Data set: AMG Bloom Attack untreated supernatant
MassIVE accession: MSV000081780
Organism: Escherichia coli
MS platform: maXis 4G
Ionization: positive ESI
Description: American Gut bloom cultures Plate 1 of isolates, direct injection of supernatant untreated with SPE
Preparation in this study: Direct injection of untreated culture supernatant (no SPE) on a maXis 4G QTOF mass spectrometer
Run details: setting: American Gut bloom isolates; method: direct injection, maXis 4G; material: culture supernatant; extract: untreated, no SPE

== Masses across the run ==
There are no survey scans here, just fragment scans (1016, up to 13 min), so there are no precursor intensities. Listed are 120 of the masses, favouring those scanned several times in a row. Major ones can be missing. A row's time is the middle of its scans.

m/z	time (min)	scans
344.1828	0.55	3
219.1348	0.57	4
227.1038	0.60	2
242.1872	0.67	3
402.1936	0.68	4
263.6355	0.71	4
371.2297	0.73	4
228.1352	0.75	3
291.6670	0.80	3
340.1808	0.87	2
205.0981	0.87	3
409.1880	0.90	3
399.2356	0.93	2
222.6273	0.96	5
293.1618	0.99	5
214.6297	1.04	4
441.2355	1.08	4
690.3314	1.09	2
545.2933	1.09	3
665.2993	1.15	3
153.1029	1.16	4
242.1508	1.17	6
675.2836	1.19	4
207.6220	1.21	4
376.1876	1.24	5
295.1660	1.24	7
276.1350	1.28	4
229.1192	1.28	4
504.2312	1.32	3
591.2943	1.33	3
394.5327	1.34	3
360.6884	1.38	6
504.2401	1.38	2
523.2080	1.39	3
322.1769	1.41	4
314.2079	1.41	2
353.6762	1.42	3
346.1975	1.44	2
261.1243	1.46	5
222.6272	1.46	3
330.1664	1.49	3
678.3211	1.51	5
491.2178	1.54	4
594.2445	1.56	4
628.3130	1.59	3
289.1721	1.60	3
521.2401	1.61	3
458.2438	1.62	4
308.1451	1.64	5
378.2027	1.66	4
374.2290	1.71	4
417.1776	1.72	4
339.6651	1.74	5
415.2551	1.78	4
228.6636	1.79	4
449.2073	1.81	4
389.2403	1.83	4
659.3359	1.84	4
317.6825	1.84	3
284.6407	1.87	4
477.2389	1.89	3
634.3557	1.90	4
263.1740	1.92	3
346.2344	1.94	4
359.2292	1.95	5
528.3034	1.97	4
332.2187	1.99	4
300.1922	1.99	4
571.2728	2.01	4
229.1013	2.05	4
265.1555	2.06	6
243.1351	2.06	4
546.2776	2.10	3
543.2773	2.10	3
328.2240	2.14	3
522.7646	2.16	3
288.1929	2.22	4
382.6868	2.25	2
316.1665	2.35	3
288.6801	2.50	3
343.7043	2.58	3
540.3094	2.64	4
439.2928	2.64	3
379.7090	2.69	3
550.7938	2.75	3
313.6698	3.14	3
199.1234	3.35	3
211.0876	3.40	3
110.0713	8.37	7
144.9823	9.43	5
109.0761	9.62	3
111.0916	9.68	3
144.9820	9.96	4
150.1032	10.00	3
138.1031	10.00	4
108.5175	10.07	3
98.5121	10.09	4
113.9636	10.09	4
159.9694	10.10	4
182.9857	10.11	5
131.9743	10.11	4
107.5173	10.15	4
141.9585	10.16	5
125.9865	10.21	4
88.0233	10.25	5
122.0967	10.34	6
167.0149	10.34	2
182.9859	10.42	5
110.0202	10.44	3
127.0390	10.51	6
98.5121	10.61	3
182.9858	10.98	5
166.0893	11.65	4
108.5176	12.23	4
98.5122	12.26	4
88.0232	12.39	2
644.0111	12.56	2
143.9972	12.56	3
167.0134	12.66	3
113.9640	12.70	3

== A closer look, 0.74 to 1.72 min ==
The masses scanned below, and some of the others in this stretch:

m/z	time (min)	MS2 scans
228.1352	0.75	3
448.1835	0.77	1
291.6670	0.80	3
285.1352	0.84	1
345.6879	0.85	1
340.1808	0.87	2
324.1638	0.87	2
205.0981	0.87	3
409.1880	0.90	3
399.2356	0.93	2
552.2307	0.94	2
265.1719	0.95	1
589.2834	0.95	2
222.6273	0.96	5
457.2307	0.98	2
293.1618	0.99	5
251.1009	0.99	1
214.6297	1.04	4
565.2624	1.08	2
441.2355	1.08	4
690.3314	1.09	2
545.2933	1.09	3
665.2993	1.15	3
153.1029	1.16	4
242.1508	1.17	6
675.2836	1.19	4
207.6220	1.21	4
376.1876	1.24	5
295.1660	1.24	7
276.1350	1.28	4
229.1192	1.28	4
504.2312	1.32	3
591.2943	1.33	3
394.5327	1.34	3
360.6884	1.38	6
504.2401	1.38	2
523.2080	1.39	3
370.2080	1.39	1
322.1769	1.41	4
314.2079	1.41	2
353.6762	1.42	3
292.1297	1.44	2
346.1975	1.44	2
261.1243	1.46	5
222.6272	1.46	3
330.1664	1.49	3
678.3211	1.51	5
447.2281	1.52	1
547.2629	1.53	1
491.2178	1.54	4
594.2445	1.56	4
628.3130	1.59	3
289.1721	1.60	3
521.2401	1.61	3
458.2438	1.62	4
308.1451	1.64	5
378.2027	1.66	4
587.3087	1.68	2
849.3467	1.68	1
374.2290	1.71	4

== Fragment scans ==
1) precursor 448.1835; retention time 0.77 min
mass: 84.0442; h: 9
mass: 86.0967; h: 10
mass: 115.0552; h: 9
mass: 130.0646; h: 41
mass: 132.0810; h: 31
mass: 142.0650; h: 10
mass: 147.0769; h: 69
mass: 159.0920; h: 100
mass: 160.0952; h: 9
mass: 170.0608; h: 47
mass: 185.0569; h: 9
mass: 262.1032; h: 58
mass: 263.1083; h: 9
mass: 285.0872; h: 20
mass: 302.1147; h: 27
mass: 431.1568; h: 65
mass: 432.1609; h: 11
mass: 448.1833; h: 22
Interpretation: Likely NC(=O)CCC(NC(=O)C(CC(=O)O)NC(=O)C(N)Cc1c[nH]c2ccccc12)C(=O)O or a close isomer (C20H25N5O7, [M+H]+).
Annotated peaks:
- 84.0442 = C4H6NO+
- 86.0967 = C5H12N+
- 115.0552 = C9H7+
- 130.0646 = C9H8N+
- 132.0810 = C9H10N+
- 142.0650 = C10H8N+
- 147.0769 = C5H11N2O3+
- 159.0920 = C10H11N2+
- 170.0608 = C11H8NO+
- 185.0569 = C7H9N2O4+
- 262.1032 = C9H16N3O6+ (loss of C11H10N2O)
- 285.0872 = C15H13N2O4+ (loss of C5H13N3O3)
- 302.1147 = C15H16N3O4+ (loss of C5H10N2O3)
- 431.1568 = C20H23N4O7+ (loss of NH3)
- 448.1833 = precursor

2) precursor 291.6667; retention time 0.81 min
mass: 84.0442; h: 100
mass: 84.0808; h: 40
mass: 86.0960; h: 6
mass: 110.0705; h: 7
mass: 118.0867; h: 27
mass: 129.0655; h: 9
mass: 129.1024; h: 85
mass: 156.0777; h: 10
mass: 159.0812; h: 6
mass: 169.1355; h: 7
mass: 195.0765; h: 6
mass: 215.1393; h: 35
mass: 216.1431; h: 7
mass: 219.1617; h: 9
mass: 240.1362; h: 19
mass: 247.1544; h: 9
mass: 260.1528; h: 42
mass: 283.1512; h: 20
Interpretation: By mass alone: 86.0960 C5H12N+, 84.0808 C5H10N+, 84.0442 C4H6NO+.

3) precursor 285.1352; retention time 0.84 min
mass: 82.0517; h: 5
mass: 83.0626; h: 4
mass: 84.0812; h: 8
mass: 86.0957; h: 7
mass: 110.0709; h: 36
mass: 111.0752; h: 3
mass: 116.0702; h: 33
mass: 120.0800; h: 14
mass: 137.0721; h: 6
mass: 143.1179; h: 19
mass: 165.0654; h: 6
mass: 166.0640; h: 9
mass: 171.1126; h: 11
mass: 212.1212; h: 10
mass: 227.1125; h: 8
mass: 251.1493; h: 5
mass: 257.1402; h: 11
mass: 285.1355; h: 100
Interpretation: Tentatively CYCLO(-HIS-PHE), O=C1NC(Cc2cnc[nH]2)C(=O)NC1Cc1ccccc1 or a related isomer (C15H16N4O2, [M+H]+).
Annotated peaks:
- 84.0812 = C5H10N+
- 86.0957 = C5H12N+ (loss of C10H5N3O2)
- 110.0709 = C5H8N3+ (loss of C10H9NO2)
- 116.0702 = C5H10NO2+ (loss of C10H7N3)
- 120.0800 = C8H10N+ (loss of C7H7N3O2)
- 137.0721 = C7H9N2O+ (loss of C8H8N2O)
- 165.0654 = C8H9N2O2+ (loss of C7H8N2)
- 257.1402 = C14H17N4O+ (loss of CO)
- 285.1355 = precursor

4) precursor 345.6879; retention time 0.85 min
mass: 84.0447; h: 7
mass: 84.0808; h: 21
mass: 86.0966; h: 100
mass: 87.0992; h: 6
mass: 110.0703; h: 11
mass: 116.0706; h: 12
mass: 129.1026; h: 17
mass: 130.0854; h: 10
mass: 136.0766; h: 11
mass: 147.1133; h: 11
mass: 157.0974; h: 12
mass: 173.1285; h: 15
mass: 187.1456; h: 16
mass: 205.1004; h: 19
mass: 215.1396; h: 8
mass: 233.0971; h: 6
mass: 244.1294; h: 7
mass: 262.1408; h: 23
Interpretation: By mass alone: 136.0766 C8H10NO+, 116.0706 C5H10NO2+, 86.0966 C5H12N+, 84.0808 C5H10N+, 84.0447 C4H6NO+.

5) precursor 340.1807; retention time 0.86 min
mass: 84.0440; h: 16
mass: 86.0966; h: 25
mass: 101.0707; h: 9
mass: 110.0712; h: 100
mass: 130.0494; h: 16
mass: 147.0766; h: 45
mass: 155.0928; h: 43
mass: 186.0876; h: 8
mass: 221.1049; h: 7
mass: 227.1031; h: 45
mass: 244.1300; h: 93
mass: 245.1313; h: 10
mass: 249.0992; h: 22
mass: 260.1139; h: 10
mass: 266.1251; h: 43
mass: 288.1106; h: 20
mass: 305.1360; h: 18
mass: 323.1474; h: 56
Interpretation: By mass alone: 130.0494 C5H8NO3+, 101.0707 C4H9N2O+, 86.0966 C5H12N+, 84.0440 C4H6NO+.

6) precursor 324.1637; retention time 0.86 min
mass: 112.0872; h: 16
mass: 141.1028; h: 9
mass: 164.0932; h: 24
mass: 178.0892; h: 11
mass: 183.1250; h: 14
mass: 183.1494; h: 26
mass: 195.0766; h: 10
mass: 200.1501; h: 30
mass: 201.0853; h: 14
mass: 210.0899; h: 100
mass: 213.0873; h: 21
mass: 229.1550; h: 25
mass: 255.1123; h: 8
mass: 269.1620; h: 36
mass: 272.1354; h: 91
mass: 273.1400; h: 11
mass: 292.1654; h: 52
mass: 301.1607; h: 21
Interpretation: By mass alone: 141.1028 C7H13N2O+.

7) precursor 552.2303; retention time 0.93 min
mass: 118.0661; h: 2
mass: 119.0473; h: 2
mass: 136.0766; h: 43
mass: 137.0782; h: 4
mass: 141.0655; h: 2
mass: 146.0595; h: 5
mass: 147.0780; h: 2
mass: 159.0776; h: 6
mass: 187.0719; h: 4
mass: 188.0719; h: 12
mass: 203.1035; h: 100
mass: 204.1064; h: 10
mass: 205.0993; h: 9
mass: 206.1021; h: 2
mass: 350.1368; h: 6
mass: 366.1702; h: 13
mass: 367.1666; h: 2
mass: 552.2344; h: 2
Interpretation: Tentatively CC(NC(=O)C(N)CC(=O)O)C(=O)NC(Cc1ccc(O)cc1)C(=O)N1CCCC1C(=O)NC(CO)C(=O)O or a related isomer (C24H33N5O10, [M+H]+).
Annotated peaks:
- 136.0766 = C8H10NO+
- 146.0595 = C9H8NO+
- 159.0776 = C6H11N2O3+
- 188.0719 = C11H10NO2+
- 203.1035 = C8H15N2O4+
- 366.1702 = C22H24NO4+ (loss of C2H10N4O6)
- 552.2344 = precursor

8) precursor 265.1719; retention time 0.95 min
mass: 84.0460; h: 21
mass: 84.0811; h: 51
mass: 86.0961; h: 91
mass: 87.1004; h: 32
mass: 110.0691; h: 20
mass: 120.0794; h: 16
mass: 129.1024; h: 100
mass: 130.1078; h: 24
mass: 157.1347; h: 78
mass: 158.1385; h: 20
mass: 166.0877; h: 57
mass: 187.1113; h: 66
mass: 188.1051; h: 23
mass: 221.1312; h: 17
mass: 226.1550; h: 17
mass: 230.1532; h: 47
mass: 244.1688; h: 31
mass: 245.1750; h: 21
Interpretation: By mass alone: 157.1347 C8H17N2O+, 86.0961 C5H12N+, 84.0811 C5H10N+.

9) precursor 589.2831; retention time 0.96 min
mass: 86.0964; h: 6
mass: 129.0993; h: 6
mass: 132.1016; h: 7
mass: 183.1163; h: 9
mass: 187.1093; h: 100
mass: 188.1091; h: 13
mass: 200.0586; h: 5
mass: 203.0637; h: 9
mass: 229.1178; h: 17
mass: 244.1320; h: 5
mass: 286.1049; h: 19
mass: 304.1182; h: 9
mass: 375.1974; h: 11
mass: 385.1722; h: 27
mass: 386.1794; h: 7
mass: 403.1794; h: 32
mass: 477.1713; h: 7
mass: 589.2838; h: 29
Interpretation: Ion formula probably C24H41N6O11+. A better scan would help confirm this.

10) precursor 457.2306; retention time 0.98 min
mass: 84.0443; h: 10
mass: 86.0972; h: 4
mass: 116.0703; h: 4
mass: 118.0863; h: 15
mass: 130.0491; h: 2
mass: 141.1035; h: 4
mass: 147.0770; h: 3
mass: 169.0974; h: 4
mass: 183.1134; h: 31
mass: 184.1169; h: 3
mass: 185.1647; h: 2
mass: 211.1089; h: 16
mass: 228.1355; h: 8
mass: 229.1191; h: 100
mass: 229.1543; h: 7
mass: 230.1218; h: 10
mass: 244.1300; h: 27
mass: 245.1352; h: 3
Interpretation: Tentatively Pyroglutamylvaline, CC(C)C(NC(=O)C1CCC(=O)N1)C(=O)O or a related isomer (C10H16N2O4, [2M+H]+). Likely class: Carboxylic acids and derivatives. This ion alone may not settle the call.
Annotated peaks:
- 84.0443 = C4H6NO+
- 118.0863 = C5H12NO2+
- 183.1134 = C9H15N2O2+
- 211.1089 = C10H15N2O3+
- 229.1191 = C10H17N2O4+
- 229.1543 = C11H21N2O3+
- 244.1300 = C10H18N3O4+

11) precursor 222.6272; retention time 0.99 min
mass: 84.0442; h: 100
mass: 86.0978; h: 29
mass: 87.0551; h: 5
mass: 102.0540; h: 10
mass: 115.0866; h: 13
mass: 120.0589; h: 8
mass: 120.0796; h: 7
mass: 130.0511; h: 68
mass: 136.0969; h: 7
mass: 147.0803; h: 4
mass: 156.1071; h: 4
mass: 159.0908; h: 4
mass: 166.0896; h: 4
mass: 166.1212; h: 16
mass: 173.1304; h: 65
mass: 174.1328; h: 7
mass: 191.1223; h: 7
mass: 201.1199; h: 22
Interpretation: No annotation.

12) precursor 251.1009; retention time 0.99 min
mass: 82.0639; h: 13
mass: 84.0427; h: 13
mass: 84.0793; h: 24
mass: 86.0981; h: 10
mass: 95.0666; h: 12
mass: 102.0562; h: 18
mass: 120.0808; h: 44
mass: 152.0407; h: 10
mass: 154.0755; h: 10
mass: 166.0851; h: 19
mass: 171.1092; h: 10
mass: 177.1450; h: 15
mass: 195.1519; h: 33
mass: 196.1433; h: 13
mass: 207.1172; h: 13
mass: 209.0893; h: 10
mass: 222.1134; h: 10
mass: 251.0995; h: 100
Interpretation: Appears at about the same time as scan 10, and the two masses fit one molecule, C10H16N2O4, as [2M+H]+ there and [M+Na]+ here. So this ion is probably C10H16N2NaO4+.

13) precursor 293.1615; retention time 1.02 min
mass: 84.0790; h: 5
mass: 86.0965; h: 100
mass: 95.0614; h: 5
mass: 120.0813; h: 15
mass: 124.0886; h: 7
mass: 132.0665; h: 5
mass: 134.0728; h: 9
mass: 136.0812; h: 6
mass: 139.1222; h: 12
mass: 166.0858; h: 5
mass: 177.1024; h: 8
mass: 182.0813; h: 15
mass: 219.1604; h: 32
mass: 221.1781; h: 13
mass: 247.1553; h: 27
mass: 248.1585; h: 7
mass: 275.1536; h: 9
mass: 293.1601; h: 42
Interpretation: Ion formula C14H21N4O3+; adduct and structure open. Likely class: Carboxylic acids and derivatives. A better scan would help confirm this.
Annotated peaks:
- 86.0965 = C5H12N+
- 95.0614 = C5H7N2+ (loss of C9H14N2O3)
- 120.0813 = C8H10N+ (loss of C6H11N3O3)
- 132.0665 = C5H10NO3+ (loss of C9H11N3)
- 139.1222 = C8H15N2+ (loss of C6H6N2O3)
- 166.0858 = C9H12NO2+ (loss of C5H9N3O)
- 177.1024 = C10H13N2O+ (loss of C4H8N2O2)
- 182.0813 = C9H12NO3+ (loss of C5H9N3)
- 219.1604 = C12H19N4+ (loss of C2H2O3)
- 247.1553 = C13H19N4O+ (loss of CH2O2)
- 293.1601 = precursor

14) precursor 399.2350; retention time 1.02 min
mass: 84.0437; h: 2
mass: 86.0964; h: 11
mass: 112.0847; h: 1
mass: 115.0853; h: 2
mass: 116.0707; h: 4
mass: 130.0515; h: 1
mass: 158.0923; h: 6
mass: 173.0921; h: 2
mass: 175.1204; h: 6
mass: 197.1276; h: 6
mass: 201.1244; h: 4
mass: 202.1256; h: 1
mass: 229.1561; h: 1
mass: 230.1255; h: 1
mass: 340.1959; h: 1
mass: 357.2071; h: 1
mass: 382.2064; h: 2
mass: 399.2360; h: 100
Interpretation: C17H31N6O5+; most likely C17H30N6O5 as [M+H]+. No structure assigned. Likely class: Polypeptides.
Structure candidates for C17H30N6O5 [M+H]+, most likely first:
- CC(C)CC(NC(=O)C1CCC(=O)N1)C(=O)NC(CCCN=C(N)N)C(=O)O 13%
- Pyroglutamylisoleucylarginine, CCC(C)C(NC(=O)C1CCC(=O)N1)C(=O)NC(CCCN=C(N)N)C(=O)O 8%
- not listed 79%
Annotated peaks:
- 84.0437 = C4H6NO+
- 86.0964 = C5H12N+
- 116.0707 = C5H10NO2+
- 158.0923 = C6H12N3O2+
- 173.0921 = C7H13N2O3+
- 201.1244 = C9H17N2O3+ (loss of C8H14N4O2)
- 229.1561 = C11H21N2O3+ (loss of C6H10N4O2)
- 230.1255 = C8H16N5O3+ (loss of C9H15NO2)
- 382.2064 = C17H28N5O5+ (loss of NH3)
- 399.2360 = precursor

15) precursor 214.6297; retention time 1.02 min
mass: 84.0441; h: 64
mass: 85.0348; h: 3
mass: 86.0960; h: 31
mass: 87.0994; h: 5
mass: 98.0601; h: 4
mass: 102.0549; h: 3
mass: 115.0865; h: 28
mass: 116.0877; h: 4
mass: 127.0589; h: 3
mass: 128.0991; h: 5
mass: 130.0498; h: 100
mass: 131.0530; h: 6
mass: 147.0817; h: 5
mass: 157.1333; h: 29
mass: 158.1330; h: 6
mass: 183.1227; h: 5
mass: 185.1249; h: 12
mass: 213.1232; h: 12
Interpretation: Not annotated.

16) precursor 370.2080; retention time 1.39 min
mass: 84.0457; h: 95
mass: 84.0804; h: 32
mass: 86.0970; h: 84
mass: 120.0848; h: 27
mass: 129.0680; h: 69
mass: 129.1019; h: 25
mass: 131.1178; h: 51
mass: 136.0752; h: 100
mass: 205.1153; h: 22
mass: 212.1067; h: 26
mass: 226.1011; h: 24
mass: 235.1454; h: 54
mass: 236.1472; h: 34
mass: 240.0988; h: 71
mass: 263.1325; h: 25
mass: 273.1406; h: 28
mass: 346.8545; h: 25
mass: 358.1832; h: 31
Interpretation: By mass alone: 86.0970 C5H12N+, 84.0804 C5H10N+.

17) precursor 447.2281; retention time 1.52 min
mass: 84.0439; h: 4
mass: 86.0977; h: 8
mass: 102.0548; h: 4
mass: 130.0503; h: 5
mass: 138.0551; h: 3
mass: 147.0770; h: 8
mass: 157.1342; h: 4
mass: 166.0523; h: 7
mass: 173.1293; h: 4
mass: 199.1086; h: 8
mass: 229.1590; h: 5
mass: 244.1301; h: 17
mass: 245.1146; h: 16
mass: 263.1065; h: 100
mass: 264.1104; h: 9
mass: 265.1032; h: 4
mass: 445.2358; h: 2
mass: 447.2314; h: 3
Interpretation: Probably not a sample metabolite as such: magnesium adduct ion, MgC15H36N4O8Na+.

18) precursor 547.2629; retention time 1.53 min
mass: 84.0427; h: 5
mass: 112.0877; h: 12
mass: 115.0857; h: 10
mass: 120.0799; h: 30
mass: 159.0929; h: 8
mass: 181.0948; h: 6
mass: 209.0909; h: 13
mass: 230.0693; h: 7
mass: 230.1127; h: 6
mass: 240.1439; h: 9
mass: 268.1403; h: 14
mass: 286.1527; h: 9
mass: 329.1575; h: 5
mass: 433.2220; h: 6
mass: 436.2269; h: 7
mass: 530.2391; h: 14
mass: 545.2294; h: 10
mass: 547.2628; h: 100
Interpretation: Ion formula probably C24H35N8O7+.
Annotated peaks:
- 112.0877 = C5H10N3+
- 120.0799 = C8H10N+
- 230.0693 = C12H10N2O3+•
- 230.1127 = C9H16N3O4+
- 240.1439 = C9H22NO6+
- 329.1575 = C12H21N6O5+
- 530.2391 = C24H32N7O7+ (loss of NH3)
- 547.2628 = precursor

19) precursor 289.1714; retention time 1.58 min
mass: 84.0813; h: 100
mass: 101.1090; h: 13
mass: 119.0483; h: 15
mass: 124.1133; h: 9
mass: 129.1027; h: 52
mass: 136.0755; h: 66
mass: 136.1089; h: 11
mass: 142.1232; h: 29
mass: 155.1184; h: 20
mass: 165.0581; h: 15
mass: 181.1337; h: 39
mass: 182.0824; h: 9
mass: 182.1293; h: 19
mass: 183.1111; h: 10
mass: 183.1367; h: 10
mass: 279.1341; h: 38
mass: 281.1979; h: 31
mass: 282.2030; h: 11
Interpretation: By mass alone: 155.1184 C8H15N2O+, 142.1232 C8H16NO+, 129.1027 C6H13N2O+, 124.1133 C8H14N+, 84.0813 C5H10N+.

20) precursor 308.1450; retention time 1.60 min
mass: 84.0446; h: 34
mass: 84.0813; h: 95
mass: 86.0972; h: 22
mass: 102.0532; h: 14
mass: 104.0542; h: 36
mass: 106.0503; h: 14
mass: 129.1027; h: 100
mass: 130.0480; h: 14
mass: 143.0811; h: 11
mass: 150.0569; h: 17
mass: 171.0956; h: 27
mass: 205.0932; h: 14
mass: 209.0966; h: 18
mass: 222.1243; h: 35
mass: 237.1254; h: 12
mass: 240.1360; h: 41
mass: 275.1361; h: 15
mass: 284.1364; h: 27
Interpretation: By mass alone: 143.0811 C6H11N2O2+, 129.1027 C6H13N2O+, 106.0503 C3H8NO3+, 86.0972 C5H12N+, 84.0813 C5H10N+, 84.0446 C4H6NO+.

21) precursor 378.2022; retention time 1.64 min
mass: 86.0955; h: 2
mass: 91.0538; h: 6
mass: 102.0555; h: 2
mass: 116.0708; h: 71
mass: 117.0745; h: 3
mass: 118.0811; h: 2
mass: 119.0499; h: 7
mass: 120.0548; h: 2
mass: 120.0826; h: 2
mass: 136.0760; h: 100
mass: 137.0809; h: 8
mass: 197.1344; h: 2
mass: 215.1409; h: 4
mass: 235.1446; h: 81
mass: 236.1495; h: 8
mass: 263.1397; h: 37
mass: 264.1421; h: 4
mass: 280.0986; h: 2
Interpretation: Tentatively Tyr-Val-Pro, CC(C)C(NC(=O)C(N)Cc1ccc(O)cc1)C(=O)N1CCCC1C(=O)O or a related isomer (C19H27N3O5, [M+H]+).
Annotated peaks:
- 91.0538 = C7H7+
- 116.0708 = C5H10NO2+
- 119.0499 = C8H7O+
- 136.0760 = C8H10NO+
- 235.1446 = C13H19N2O2+ (loss of C6H9NO3)
- 263.1397 = C14H19N2O3+ (loss of C5H9NO2)

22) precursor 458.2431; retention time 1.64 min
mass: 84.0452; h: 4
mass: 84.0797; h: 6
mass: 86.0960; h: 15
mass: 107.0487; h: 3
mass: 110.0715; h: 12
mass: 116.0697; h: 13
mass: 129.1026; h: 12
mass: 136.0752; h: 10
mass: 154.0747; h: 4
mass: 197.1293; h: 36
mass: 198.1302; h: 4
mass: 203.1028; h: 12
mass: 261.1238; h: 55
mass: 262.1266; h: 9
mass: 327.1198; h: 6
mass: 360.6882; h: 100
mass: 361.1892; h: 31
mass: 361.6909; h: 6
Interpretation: By mass alone: 116.0697 C5H10NO2+, 86.0960 C5H12N+.

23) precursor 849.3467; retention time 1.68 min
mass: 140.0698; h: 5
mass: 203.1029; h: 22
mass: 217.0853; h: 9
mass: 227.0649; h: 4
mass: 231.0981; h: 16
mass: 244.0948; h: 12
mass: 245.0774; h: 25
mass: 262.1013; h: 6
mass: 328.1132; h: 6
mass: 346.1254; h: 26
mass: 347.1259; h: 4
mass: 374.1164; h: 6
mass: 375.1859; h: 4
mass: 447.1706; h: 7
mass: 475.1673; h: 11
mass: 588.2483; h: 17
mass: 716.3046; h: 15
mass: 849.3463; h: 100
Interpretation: C33H53N8O18+; most likely C33H52N8O18 as [M+H]+. No structure assigned. Likely class: Carboxylic acids and derivatives.
Annotated peaks:
- 140.0698 = C7H10NO2+
- 217.0853 = C13H13O3+
- 244.0948 = C10H10N7O+
- 262.1013 = C7H14N6O5+•
- 716.3046 = C28H50N3O18+ (loss of C5H3N5)
- 849.3463 = precursor

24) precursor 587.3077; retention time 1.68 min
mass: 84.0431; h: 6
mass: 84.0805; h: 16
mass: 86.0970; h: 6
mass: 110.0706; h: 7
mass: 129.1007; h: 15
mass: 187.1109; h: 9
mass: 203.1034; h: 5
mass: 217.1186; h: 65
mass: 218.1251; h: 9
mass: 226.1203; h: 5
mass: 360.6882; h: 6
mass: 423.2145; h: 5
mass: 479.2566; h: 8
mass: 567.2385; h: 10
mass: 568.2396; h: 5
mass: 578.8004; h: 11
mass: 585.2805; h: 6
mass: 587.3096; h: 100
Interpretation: By mass alone: 110.0706 C5H8N3+, 86.0970 C5H12N+, 84.0805 C5H10N+.

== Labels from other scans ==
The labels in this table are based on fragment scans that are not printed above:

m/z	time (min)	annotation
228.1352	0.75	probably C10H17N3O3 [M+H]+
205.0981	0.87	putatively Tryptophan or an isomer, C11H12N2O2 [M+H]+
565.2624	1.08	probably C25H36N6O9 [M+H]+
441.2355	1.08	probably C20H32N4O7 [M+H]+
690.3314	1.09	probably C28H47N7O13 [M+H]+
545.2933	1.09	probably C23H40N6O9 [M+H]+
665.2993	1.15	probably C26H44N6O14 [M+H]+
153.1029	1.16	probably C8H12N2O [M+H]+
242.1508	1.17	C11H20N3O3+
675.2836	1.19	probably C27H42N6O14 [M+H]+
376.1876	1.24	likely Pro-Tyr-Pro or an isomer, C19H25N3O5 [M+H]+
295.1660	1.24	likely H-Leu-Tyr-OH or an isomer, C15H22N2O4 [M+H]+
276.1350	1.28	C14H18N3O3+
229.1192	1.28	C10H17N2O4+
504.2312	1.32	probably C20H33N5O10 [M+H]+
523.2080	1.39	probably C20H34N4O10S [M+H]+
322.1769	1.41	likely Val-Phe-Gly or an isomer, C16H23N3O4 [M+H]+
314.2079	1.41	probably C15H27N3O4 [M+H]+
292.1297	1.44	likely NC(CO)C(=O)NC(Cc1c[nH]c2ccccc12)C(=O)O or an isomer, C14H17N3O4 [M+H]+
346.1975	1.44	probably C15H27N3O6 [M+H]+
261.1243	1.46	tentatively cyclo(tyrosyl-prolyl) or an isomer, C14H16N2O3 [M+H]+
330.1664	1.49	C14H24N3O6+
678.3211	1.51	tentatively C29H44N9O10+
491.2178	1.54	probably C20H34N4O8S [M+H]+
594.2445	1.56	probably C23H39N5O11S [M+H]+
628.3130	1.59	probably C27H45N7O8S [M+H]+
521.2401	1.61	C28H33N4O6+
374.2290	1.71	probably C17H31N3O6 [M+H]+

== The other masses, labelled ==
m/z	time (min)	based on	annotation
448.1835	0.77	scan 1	likely NC(=O)CCC(NC(=O)C(CC(=O)O)NC(=O)C(N)Cc1c[nH]c2ccccc12)C(=O)O or an isomer, C20H25N5O7 [M+H]+
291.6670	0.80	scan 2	unknown
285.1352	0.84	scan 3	tentatively CYCLO(-HIS-PHE) or an isomer, C15H16N4O2 [M+H]+
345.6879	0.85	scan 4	unknown
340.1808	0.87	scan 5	unknown
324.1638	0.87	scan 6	unknown
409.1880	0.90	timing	probably [2M+H]+ of the molecule that gives 205.0981 (putatively Tryptophan or an isomer)
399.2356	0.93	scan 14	probably C17H30N6O5 [M+H]+
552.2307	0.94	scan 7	tentatively CC(NC(=O)C(N)CC(=O)O)C(=O)NC(Cc1ccc(O)cc1)C(=O)N1CCCC1C(=O)NC(CO)C(=O)O or an isomer, C24H33N5O10 [M+H]+
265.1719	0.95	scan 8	unknown
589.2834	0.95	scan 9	tentatively C24H41N6O11+
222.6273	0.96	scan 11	unknown
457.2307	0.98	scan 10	tentatively Pyroglutamylvaline or an isomer, C10H16N2O4 [2M+H]+
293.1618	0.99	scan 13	probably C14H21N4O3+
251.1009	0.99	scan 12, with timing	probably [M+Na]+ of the molecule that gives 457.2307 (tentatively Pyroglutamylvaline or an isomer)
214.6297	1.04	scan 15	unknown
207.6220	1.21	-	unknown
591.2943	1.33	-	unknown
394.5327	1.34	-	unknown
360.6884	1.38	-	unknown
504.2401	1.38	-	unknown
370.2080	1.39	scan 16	unknown
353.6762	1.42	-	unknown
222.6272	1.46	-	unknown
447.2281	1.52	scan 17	probably a magnesium adduct ion
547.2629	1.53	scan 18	tentatively C24H35N8O7+
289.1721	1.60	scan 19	unknown
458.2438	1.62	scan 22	unknown
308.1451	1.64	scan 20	unknown
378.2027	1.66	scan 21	tentatively Tyr-Val-Pro or an isomer, C19H27N3O5 [M+H]+
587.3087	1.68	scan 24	unknown
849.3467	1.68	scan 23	probably C33H52N8O18 [M+H]+

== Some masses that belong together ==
- At 0.87 min, 2 masses probably come from one molecule, putatively Tryptophan or an isomer (C11H12N2O2): 205.0981 [M+H]+ and 409.1880 [2M+H]+.
- At 0.98 min, 2 masses probably come from one molecule, tentatively Pyroglutamylvaline or an isomer (C10H16N2O4): 457.2307 [2M+H]+ and 251.1009 [M+Na]+.